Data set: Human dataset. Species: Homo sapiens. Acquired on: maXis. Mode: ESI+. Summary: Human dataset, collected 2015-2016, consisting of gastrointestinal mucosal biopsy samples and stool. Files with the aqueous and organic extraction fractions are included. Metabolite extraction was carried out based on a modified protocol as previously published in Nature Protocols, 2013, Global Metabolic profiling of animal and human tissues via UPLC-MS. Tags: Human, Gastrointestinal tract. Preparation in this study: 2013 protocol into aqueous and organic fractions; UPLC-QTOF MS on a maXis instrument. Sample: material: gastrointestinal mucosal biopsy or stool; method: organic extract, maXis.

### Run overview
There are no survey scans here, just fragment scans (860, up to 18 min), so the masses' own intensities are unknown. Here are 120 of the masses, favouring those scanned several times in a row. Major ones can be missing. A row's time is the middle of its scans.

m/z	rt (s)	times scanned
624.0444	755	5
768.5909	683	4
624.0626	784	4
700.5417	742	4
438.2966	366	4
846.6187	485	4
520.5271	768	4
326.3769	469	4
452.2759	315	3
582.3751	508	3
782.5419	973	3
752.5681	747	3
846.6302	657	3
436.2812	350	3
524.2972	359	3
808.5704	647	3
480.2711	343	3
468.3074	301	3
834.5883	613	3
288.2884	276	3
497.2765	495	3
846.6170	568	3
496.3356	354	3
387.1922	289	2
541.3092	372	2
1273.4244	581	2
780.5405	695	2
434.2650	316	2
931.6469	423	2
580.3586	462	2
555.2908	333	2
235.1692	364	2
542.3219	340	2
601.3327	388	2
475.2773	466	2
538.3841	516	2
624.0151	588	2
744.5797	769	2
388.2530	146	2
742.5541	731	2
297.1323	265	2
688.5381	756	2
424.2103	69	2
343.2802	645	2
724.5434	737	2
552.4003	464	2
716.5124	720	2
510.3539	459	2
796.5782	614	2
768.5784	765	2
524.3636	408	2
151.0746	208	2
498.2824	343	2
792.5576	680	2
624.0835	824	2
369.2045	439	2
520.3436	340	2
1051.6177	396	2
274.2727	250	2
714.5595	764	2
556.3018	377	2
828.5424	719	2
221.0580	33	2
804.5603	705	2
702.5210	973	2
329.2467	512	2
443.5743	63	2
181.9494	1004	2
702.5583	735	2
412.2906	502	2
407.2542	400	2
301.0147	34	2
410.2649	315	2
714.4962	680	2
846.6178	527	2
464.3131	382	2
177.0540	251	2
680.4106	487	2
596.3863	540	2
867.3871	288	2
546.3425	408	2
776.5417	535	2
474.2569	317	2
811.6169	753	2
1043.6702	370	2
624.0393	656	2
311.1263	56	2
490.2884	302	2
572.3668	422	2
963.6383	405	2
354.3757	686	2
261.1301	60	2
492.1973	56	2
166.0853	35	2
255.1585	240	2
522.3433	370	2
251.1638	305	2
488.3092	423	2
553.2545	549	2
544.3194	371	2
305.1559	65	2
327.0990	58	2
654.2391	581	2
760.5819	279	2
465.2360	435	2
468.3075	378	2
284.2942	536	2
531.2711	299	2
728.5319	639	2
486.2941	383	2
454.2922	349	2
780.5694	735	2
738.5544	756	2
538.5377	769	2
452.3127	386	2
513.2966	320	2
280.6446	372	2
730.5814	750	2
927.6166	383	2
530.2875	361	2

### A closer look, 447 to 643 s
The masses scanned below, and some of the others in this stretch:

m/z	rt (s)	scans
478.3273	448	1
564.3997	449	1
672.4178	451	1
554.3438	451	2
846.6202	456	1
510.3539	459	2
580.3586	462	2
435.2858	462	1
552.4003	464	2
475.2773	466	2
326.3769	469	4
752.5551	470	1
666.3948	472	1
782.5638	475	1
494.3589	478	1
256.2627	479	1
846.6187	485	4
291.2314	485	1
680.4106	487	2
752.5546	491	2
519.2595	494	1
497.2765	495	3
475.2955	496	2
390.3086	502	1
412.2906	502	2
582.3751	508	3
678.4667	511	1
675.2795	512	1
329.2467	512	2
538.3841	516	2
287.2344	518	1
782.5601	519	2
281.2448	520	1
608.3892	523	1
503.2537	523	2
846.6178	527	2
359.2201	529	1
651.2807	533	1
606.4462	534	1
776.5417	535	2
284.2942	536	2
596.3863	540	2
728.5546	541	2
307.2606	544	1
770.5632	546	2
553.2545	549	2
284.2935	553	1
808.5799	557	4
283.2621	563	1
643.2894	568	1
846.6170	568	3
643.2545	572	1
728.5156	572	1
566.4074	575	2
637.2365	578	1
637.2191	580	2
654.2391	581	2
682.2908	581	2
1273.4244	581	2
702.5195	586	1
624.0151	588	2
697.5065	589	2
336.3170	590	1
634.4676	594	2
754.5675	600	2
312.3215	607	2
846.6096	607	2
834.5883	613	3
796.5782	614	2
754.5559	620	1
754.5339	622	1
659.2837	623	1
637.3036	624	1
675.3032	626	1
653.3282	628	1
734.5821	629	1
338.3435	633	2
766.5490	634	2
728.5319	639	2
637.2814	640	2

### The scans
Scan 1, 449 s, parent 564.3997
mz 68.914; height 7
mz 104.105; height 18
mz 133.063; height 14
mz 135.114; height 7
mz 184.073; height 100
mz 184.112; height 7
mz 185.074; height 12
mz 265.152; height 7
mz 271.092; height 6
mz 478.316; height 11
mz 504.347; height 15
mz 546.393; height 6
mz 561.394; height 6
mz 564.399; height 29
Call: A weak lead: LPC 21:1 or its isomer PC O-21:1, C29H58NO7P, [M+H]+.
Peak formulas, by exact mass:
m/z 564.399 precursor
m/z 546.393 C29H57NO6P+ loss of H2O
m/z 271.092 C9H20O7P+
m/z 184.112 C13H14N+
m/z 133.063 C9H9O+

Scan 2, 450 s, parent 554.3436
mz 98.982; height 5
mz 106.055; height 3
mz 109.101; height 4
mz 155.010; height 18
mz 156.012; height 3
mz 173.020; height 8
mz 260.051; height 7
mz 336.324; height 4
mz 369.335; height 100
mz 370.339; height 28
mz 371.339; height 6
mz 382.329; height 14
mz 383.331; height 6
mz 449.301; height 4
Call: Likely the lipid LPS 20:0 (C26H52NO9P, [M+H]+).
Peak formulas, by exact mass:
m/z 449.301 C23H46O6P+
m/z 382.329 C23H44NO3+
m/z 369.335 C23H45O3+
m/z 260.051 C6H15NO8P+
m/z 173.020 C3H10O6P+
m/z 155.010 C3H8O5P+
m/z 109.101 C8H13+
m/z 98.982 H4O4P+

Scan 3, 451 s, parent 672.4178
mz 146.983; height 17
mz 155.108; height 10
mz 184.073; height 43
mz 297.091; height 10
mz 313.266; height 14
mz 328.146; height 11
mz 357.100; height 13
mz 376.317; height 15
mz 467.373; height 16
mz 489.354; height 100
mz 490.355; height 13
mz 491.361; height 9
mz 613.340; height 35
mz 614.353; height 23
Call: Likely the lipid PC 25:1;O (C33H64NO9P, [M+Na]+).
Peak formulas, by exact mass:
m/z 613.340 C30H55NaO9P+ loss of C3H9N
m/z 146.983 C4H4O4P+

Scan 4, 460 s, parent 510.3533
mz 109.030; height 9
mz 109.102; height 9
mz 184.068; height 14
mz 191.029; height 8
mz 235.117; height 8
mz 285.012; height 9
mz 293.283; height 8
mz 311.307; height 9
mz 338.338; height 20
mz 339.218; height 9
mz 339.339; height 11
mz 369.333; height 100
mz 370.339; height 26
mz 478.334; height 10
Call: Ion formula probably C25H53NO7P+. Class: Glycerophospholipids.
Peak formulas, by exact mass:
m/z 369.333 C23H45O3+
m/z 338.338 C22H44NO+
m/z 293.283 C20H37O+
m/z 191.029 C3H12O7P+

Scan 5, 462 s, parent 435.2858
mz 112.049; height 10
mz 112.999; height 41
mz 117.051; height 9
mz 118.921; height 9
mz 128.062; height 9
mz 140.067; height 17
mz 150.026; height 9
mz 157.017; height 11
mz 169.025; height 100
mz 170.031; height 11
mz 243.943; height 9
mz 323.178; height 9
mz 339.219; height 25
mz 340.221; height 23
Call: Ion formula probably C22H44O6P+. A better scan would help confirm this.
Peak formulas, by exact mass:
m/z 169.025 C4H10O5P+
m/z 112.999 CH6O4P+

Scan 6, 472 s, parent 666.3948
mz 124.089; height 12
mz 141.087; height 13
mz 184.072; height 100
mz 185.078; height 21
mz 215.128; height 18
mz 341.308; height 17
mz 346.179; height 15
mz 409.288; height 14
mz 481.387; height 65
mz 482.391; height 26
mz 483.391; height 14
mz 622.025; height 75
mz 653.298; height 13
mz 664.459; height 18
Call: Ion formula probably C32H61NO11P+. This spectrum alone may not be enough to confirm it.
Peak formulas, by exact mass:
m/z 481.387 C29H53O5+
m/z 346.179 C23H24NO2+
m/z 215.128 C11H19O4+

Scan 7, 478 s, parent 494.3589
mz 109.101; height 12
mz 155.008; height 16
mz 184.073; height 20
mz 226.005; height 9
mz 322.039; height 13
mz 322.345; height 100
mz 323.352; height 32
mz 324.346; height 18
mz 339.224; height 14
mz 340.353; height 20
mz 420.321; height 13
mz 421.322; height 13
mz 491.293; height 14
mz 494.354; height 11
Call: Ion formula probably C25H53NO6P+.
Peak formulas, by exact mass:
m/z 494.354 precursor
m/z 420.321 C22H47NO4P+ loss of C3H6O2
m/z 340.353 C22H46NO+
m/z 322.345 C22H44N+
m/z 155.008 C3H8O5P+
m/z 109.101 C8H13+

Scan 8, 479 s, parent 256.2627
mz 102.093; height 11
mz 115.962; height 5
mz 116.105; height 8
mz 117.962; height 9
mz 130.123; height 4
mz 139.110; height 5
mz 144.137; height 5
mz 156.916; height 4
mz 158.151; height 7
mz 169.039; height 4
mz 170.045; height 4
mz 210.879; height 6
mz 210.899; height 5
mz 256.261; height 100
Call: Ion formula probably C16H34NO+.

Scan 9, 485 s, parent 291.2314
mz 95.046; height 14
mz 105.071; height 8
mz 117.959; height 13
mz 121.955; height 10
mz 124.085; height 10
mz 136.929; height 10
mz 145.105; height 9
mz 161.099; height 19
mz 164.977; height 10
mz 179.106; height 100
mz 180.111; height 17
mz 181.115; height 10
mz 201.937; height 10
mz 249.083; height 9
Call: Ion formula probably C19H31O2+. Much of the strong signal is not assigned to this ion.

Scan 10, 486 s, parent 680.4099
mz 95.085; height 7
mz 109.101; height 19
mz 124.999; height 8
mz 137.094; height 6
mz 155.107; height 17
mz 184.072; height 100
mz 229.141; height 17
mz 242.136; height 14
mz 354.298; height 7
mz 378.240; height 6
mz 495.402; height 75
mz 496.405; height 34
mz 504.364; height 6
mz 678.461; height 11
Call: A weak lead: PS 27:1;O, C33H62NO11P, [M+H]+.
Peak formulas, by exact mass:
m/z 504.364 C30H50NO5+
m/z 495.402 C30H55O5+
m/z 378.240 C18H37NO5P+
m/z 354.298 C21H40NO3+
m/z 242.136 C12H20NO4+
m/z 229.141 C12H21O4+
m/z 137.094 C9H13O+
m/z 124.999 C2H6O4P+
m/z 109.101 C8H13+
m/z 95.085 C7H11+

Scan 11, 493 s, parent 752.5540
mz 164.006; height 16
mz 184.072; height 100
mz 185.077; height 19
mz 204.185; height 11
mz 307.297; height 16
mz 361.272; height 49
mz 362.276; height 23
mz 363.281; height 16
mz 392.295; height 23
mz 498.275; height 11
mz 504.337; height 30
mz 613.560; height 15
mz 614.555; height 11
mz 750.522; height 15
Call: Ion formula probably C43H79NO7P+.
Peak formulas, by exact mass:
m/z 361.272 C23H37O3+
m/z 307.297 C21H39O+

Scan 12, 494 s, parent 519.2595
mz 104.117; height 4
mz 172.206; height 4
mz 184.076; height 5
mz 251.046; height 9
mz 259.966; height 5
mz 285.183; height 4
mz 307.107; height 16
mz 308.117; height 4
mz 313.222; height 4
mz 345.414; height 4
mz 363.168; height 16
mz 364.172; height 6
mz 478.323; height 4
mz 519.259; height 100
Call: Low-mass fragments fit 172.206 C11H26N+, 104.117 C4H14N3+.

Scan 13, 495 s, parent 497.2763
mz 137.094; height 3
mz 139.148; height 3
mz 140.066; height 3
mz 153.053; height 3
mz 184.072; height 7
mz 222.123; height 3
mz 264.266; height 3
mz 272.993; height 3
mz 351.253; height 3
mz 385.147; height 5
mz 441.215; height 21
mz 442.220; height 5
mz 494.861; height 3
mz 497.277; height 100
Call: Precursor loses C4H8 to 441.215. Low-mass fragments fit 139.148 C10H19+.

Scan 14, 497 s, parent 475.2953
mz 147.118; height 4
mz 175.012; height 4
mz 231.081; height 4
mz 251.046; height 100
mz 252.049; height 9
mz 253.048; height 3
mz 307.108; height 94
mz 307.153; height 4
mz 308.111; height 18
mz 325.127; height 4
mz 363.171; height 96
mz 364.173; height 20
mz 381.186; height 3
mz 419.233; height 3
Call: Ion C28H44O4P+, likely [M+H]+ of C28H43O4P; structure open. Class: Organic phosphoric acids and derivatives.
Peak formulas, by exact mass:
m/z 363.171 C20H28O4P+
m/z 307.108 C16H20O4P+

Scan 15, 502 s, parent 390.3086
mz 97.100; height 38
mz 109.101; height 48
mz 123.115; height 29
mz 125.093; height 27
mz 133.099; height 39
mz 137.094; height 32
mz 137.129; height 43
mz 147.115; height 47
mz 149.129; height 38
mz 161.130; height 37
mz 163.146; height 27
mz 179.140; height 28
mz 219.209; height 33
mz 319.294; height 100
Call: Low-mass fragments fit 109.101 C8H13+, 97.100 C7H13+.

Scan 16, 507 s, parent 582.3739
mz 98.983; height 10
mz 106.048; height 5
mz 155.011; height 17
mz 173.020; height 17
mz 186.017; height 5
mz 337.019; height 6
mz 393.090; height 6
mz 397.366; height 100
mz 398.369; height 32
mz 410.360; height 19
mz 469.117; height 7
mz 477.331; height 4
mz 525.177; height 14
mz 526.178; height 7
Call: A weak lead: LPS 22:0, C28H56NO9P, [M+H]+.
Peak formulas, by exact mass:
m/z 477.331 C25H50O6P+
m/z 410.360 C25H48NO3+
m/z 397.366 C25H49O3+
m/z 173.020 C3H10O6P+
m/z 106.048 C3H8NO3+
m/z 98.983 H4O4P+

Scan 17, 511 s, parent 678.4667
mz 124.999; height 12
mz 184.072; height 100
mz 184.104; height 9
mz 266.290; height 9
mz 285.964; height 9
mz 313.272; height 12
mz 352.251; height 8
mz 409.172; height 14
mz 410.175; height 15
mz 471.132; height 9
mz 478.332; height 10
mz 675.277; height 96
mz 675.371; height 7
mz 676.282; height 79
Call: Ion formula probably C35H69NO9P+. A better scan would help confirm this. Much of the strong signal is not assigned to this ion.

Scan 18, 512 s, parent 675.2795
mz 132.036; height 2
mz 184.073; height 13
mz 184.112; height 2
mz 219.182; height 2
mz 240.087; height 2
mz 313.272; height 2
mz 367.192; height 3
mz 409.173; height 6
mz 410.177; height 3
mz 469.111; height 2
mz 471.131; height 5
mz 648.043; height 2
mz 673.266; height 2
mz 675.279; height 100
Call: Unknown.

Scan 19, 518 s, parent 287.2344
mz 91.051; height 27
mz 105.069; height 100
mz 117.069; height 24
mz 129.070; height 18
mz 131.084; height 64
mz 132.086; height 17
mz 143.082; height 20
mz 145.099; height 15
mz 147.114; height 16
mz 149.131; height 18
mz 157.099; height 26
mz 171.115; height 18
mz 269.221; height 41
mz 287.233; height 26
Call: Ion formula probably C20H31O+.
Peak formulas, by exact mass:
m/z 287.233 precursor
m/z 171.115 C13H15+
m/z 157.099 C12H13+
m/z 149.131 C11H17+
m/z 145.099 C11H13+
m/z 131.084 C10H11+
m/z 129.070 C10H9+
m/z 117.069 C9H9+
m/z 105.069 C8H9+

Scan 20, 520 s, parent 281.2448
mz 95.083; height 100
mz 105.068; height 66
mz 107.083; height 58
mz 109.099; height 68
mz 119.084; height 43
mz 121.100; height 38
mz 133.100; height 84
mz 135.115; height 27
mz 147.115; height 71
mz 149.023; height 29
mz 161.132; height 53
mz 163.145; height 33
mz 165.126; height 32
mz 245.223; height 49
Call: The ion is C18H33O2+.
Peak formulas, by exact mass:
m/z 165.126 C11H17O+
m/z 147.115 C11H15+
m/z 135.115 C10H15+
m/z 133.100 C10H13+
m/z 121.100 C9H13+
m/z 119.084 C9H11+
m/z 105.068 C8H9+

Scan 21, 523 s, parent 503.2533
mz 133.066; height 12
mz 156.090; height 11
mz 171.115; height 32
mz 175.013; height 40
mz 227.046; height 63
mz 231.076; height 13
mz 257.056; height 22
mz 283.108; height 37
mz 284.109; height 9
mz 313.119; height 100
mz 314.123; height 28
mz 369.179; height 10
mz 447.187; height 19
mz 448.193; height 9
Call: Ion formula probably C28H40O6P+.
Peak formulas, by exact mass:
m/z 369.179 C19H30O5P+
m/z 313.119 C15H22O5P+
m/z 283.108 C14H20O4P+
m/z 231.076 C10H16O4P+
m/z 227.046 C10H12O4P+
m/z 175.013 C6H8O4P+
m/z 171.115 C13H15+

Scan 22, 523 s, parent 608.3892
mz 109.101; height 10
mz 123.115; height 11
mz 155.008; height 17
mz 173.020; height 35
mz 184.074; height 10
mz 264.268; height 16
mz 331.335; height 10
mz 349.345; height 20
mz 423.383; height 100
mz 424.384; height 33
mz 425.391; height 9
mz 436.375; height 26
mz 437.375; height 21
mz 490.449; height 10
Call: A weak lead: LPS 24:1, C30H58NO9P, [M+H]+.
Peak formulas, by exact mass:
m/z 436.375 C27H50NO3+
m/z 423.383 C27H51O3+
m/z 349.345 C24H45O+
m/z 331.335 C24H43+
m/z 264.268 C18H34N+
m/z 173.020 C3H10O6P+
m/z 155.008 C3H8O5P+
m/z 109.101 C8H13+

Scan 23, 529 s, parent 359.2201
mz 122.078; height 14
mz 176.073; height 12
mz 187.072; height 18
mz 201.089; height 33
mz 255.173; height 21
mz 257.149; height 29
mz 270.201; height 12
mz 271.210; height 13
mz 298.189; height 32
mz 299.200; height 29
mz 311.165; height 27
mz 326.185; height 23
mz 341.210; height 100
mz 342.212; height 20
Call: Ion C22H31O4+, likely [M+H]+ of C22H30O4; structure open.
Candidates for C22H30O4 [M+H]+, with the chance of each:
0.07 Canrenoic acid, CC12CCC(=O)C=C1C=CC1C2CCC2(C)C1CCC2(O)CCC(=O)O
0.04 delta(9)-Tetrahydrocannabinolic acid, CCCCCc1cc2c(c(O)c1C(=O)O)C1C=C(C)CCC1C(C)(C)O2
0.03 CCCCCc1cc2c(c(O)c1C(C)=O)C1C3C(CCC3(O)O2)C1(C)C
0.86 none of these
Peak formulas, by exact mass:
m/z 341.210 C22H29O3+ loss of H2O
m/z 299.200 C20H27O2+ loss of C2H4O2
m/z 255.173 C18H23O+
m/z 201.089 C13H13O2+

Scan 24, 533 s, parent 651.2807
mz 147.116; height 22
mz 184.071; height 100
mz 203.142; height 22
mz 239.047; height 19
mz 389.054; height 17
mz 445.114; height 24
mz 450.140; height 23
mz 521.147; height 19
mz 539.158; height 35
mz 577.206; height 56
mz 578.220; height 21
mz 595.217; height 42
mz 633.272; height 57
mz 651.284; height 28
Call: Candidate ion formulas, none certain: C34H40FN4O8+ 0.68. Top candidate: [M+H]+ of C34H39FN4O8. If C34H40FN4O8+: assigned product ions: 633.272 C34H38FN4O7+, 595.217 C30H32FN4O8+, 578.220 C32H33FNO8+, 577.206 C30H30FN4O7+, 539.158 C26H24FN4O8+, 521.147 C26H22FN4O7+, 389.054 C21H10FN2O5+, 147.116 C11H15+. Precursor loses C4H8 to 595.217.

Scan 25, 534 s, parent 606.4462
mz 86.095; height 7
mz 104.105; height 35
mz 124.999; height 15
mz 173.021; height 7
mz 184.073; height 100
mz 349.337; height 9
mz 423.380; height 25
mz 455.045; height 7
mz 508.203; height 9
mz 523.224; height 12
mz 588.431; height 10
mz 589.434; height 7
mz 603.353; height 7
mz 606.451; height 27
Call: [M+H]+ of LPC 24:1, C32H64NO7P (rule-based lipid annotation). The chain is known only by its carbons and double bonds.
Peak formulas, by exact mass:
m/z 606.451 precursor
m/z 588.431 C32H63NO6P+ loss of H2O
m/z 423.380 C27H51O3+
m/z 124.999 C2H6O4P+
m/z 104.105 C5H14NO+
m/z 86.095 C5H12N+

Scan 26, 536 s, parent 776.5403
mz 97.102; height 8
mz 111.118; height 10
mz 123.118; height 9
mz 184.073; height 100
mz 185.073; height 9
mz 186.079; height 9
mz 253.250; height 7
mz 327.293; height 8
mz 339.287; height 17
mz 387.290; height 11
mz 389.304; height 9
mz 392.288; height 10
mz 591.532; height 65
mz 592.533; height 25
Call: phosphatidylserine; PS 35:1; C41H78NO10P; [M+H]+. Only the total of carbons and double bonds is known.
Peak formulas, by exact mass:
m/z 591.532 C38H71O4+
m/z 392.288 C20H43NO4P+
m/z 389.304 C25H41O3+
m/z 339.287 C21H39O3+
m/z 253.250 C17H33O+
m/z 97.102 C7H13+

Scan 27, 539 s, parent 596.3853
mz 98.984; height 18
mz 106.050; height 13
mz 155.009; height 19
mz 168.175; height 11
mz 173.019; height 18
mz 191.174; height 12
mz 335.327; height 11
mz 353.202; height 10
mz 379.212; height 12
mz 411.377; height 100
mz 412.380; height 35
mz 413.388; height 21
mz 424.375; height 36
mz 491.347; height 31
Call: Ion formula probably C29H59NO9P+. A better scan would help confirm this.
Peak formulas, by exact mass:
m/z 491.347 C26H52O6P+
m/z 424.375 C26H50NO3+
m/z 335.327 C23H43O+
m/z 173.019 C3H10O6P+
m/z 155.009 C3H8O5P+
m/z 106.050 C3H8NO3+
m/z 98.984 H4O4P+

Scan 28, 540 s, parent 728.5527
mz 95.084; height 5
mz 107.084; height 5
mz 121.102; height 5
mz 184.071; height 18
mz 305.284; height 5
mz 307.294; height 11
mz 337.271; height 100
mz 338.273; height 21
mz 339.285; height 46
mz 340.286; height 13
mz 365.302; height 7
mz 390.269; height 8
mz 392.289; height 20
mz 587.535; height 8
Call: The ion is C41H79NO7P+. Class: Glycerophospholipids. A better scan would help confirm this.
Peak formulas, by exact mass:
m/z 587.535 C39H71O3+
m/z 392.289 C20H43NO4P+
m/z 365.302 C23H41O3+
m/z 339.285 C21H39O3+
m/z 337.271 C21H37O3+
m/z 305.284 C21H37O+
m/z 121.102 C9H13+
m/z 107.084 C8H11+
m/z 95.084 C7H11+

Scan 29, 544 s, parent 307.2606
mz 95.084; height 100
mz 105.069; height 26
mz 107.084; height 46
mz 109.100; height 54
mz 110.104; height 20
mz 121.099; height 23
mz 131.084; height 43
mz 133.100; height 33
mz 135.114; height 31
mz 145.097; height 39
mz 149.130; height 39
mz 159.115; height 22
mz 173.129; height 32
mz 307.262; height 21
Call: The ion is C20H35O2+. A better scan would help confirm this.
Peak formulas, by exact mass:
m/z 307.262 precursor
m/z 159.115 C12H15+
m/z 133.100 C10H13+
m/z 131.084 C10H11+
m/z 109.100 C8H13+
m/z 107.084 C8H11+
m/z 105.069 C8H9+
m/z 95.084 C7H11+

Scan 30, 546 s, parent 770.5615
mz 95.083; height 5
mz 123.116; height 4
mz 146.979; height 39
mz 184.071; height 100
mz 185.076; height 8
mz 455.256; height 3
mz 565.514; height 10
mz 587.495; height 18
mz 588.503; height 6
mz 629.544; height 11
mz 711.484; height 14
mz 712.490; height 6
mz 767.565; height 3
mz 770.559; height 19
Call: Precursor loses C3H9N to 711.484, C2H8NO4P to 629.544.

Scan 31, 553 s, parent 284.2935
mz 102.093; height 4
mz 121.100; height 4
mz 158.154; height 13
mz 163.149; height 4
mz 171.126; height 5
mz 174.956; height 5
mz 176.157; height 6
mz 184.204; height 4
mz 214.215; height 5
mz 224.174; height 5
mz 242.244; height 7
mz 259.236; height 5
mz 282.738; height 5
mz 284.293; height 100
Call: Ion formula probably C18H38NO+.

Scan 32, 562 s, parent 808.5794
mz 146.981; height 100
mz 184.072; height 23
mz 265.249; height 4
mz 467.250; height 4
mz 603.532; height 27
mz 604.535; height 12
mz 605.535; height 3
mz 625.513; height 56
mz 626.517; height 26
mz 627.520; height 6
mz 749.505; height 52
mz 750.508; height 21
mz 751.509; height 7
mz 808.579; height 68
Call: The ion is C44H84NNaO8P+. Class: Glycerophospholipids.
Peak formulas, by exact mass:
m/z 808.579 precursor
m/z 749.505 C41H75NaO8P+ loss of C3H9N
m/z 467.250 C23H41NaO6P+
m/z 146.981 C2H5NaO4P+

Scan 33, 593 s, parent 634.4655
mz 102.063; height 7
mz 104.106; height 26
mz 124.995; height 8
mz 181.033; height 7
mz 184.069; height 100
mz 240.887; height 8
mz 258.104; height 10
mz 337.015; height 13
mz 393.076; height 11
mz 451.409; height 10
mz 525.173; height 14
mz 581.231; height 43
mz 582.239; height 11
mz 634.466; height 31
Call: Ion formula probably C37H64NO7+. Much of the strong signal is not assigned to this ion.

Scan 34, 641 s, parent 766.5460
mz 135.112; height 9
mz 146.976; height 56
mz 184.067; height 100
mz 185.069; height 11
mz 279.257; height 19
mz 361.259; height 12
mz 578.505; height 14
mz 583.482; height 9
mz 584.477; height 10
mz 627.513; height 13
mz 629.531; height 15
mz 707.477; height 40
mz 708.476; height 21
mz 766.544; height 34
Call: Unknown.

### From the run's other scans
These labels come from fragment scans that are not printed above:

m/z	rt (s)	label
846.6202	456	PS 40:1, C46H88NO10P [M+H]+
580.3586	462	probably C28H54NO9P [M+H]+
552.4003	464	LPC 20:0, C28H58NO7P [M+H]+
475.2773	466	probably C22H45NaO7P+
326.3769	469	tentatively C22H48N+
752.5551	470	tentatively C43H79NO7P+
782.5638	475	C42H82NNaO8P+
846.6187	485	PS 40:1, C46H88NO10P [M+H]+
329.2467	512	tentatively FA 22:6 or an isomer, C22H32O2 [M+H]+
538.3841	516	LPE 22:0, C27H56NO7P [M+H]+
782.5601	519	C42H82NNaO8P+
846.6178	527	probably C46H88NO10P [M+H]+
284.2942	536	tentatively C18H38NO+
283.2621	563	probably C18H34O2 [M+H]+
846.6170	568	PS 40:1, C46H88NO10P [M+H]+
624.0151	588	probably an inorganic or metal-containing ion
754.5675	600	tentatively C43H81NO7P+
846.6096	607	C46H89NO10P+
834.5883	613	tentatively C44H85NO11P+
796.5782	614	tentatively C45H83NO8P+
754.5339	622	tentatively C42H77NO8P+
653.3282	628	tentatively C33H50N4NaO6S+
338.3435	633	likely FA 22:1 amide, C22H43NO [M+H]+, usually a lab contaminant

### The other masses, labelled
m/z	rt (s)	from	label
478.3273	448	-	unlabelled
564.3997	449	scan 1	tentatively LPC 21:1 or its isomer PC O-21:1, C29H58NO7P [M+H]+
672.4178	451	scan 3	likely PC 25:1;O, C33H64NO9P [M+Na]+
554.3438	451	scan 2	likely LPS 20:0, C26H52NO9P [M+H]+
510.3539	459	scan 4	tentatively C25H53NO7P+
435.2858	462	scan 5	tentatively C22H44O6P+
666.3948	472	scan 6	tentatively C32H61NO11P+
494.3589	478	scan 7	tentatively C25H53NO6P+
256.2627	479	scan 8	tentatively C16H34NO+
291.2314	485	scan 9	tentatively C19H31O2+ (the spectrum may be mixed)
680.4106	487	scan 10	tentatively PS 27:1;O, C33H62NO11P [M+H]+
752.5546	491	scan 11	tentatively C43H79NO7P+
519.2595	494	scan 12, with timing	probably [M+2Na-H]+ of the molecule that gives 475.2955 (C28H43O4P)
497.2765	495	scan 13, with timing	probably [M+Na]+ of the molecule that gives 475.2955 (C28H43O4P)
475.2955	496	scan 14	probably C28H43O4P [M+H]+
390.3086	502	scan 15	unlabelled
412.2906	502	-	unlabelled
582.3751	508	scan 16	tentatively LPS 22:0, C28H56NO9P [M+H]+
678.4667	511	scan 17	tentatively C35H69NO9P+ (the spectrum may be mixed)
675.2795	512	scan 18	unlabelled
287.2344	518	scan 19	tentatively C20H31O+
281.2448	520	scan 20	C18H33O2+
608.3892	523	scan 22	tentatively LPS 24:1, C30H58NO9P [M+H]+
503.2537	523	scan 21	tentatively C28H40O6P+
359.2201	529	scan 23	probably C22H30O4 [M+H]+
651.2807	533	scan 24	unlabelled
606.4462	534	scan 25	LPC 24:1, C32H64NO7P [M+H]+
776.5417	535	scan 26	PS 35:1, C41H78NO10P [M+H]+
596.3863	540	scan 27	tentatively C29H59NO9P+
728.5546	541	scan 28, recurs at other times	probably C41H79NO7P+ (perhaps background, or a peak's tail)
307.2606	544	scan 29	probably C20H35O2+
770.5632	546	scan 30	unlabelled
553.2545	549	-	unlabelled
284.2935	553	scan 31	tentatively C18H38NO+
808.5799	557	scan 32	C44H84NNaO8P+
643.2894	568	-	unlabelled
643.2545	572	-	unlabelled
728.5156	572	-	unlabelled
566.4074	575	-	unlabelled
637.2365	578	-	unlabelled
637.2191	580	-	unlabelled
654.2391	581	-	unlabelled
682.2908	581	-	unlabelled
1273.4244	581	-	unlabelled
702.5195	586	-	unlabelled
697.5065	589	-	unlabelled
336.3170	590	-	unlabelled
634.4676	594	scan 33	tentatively C37H64NO7+ (the spectrum may be mixed)
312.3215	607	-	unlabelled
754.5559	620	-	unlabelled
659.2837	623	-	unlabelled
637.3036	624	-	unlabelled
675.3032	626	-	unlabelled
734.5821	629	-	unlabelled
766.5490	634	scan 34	unlabelled
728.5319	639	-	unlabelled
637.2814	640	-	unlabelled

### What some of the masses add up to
- At 496 s, 3 masses probably come from one molecule, C28H43O4P: 475.2955 [M+H]+, 497.2765 [M+Na]+ and 519.2595 [M+2Na-H]+.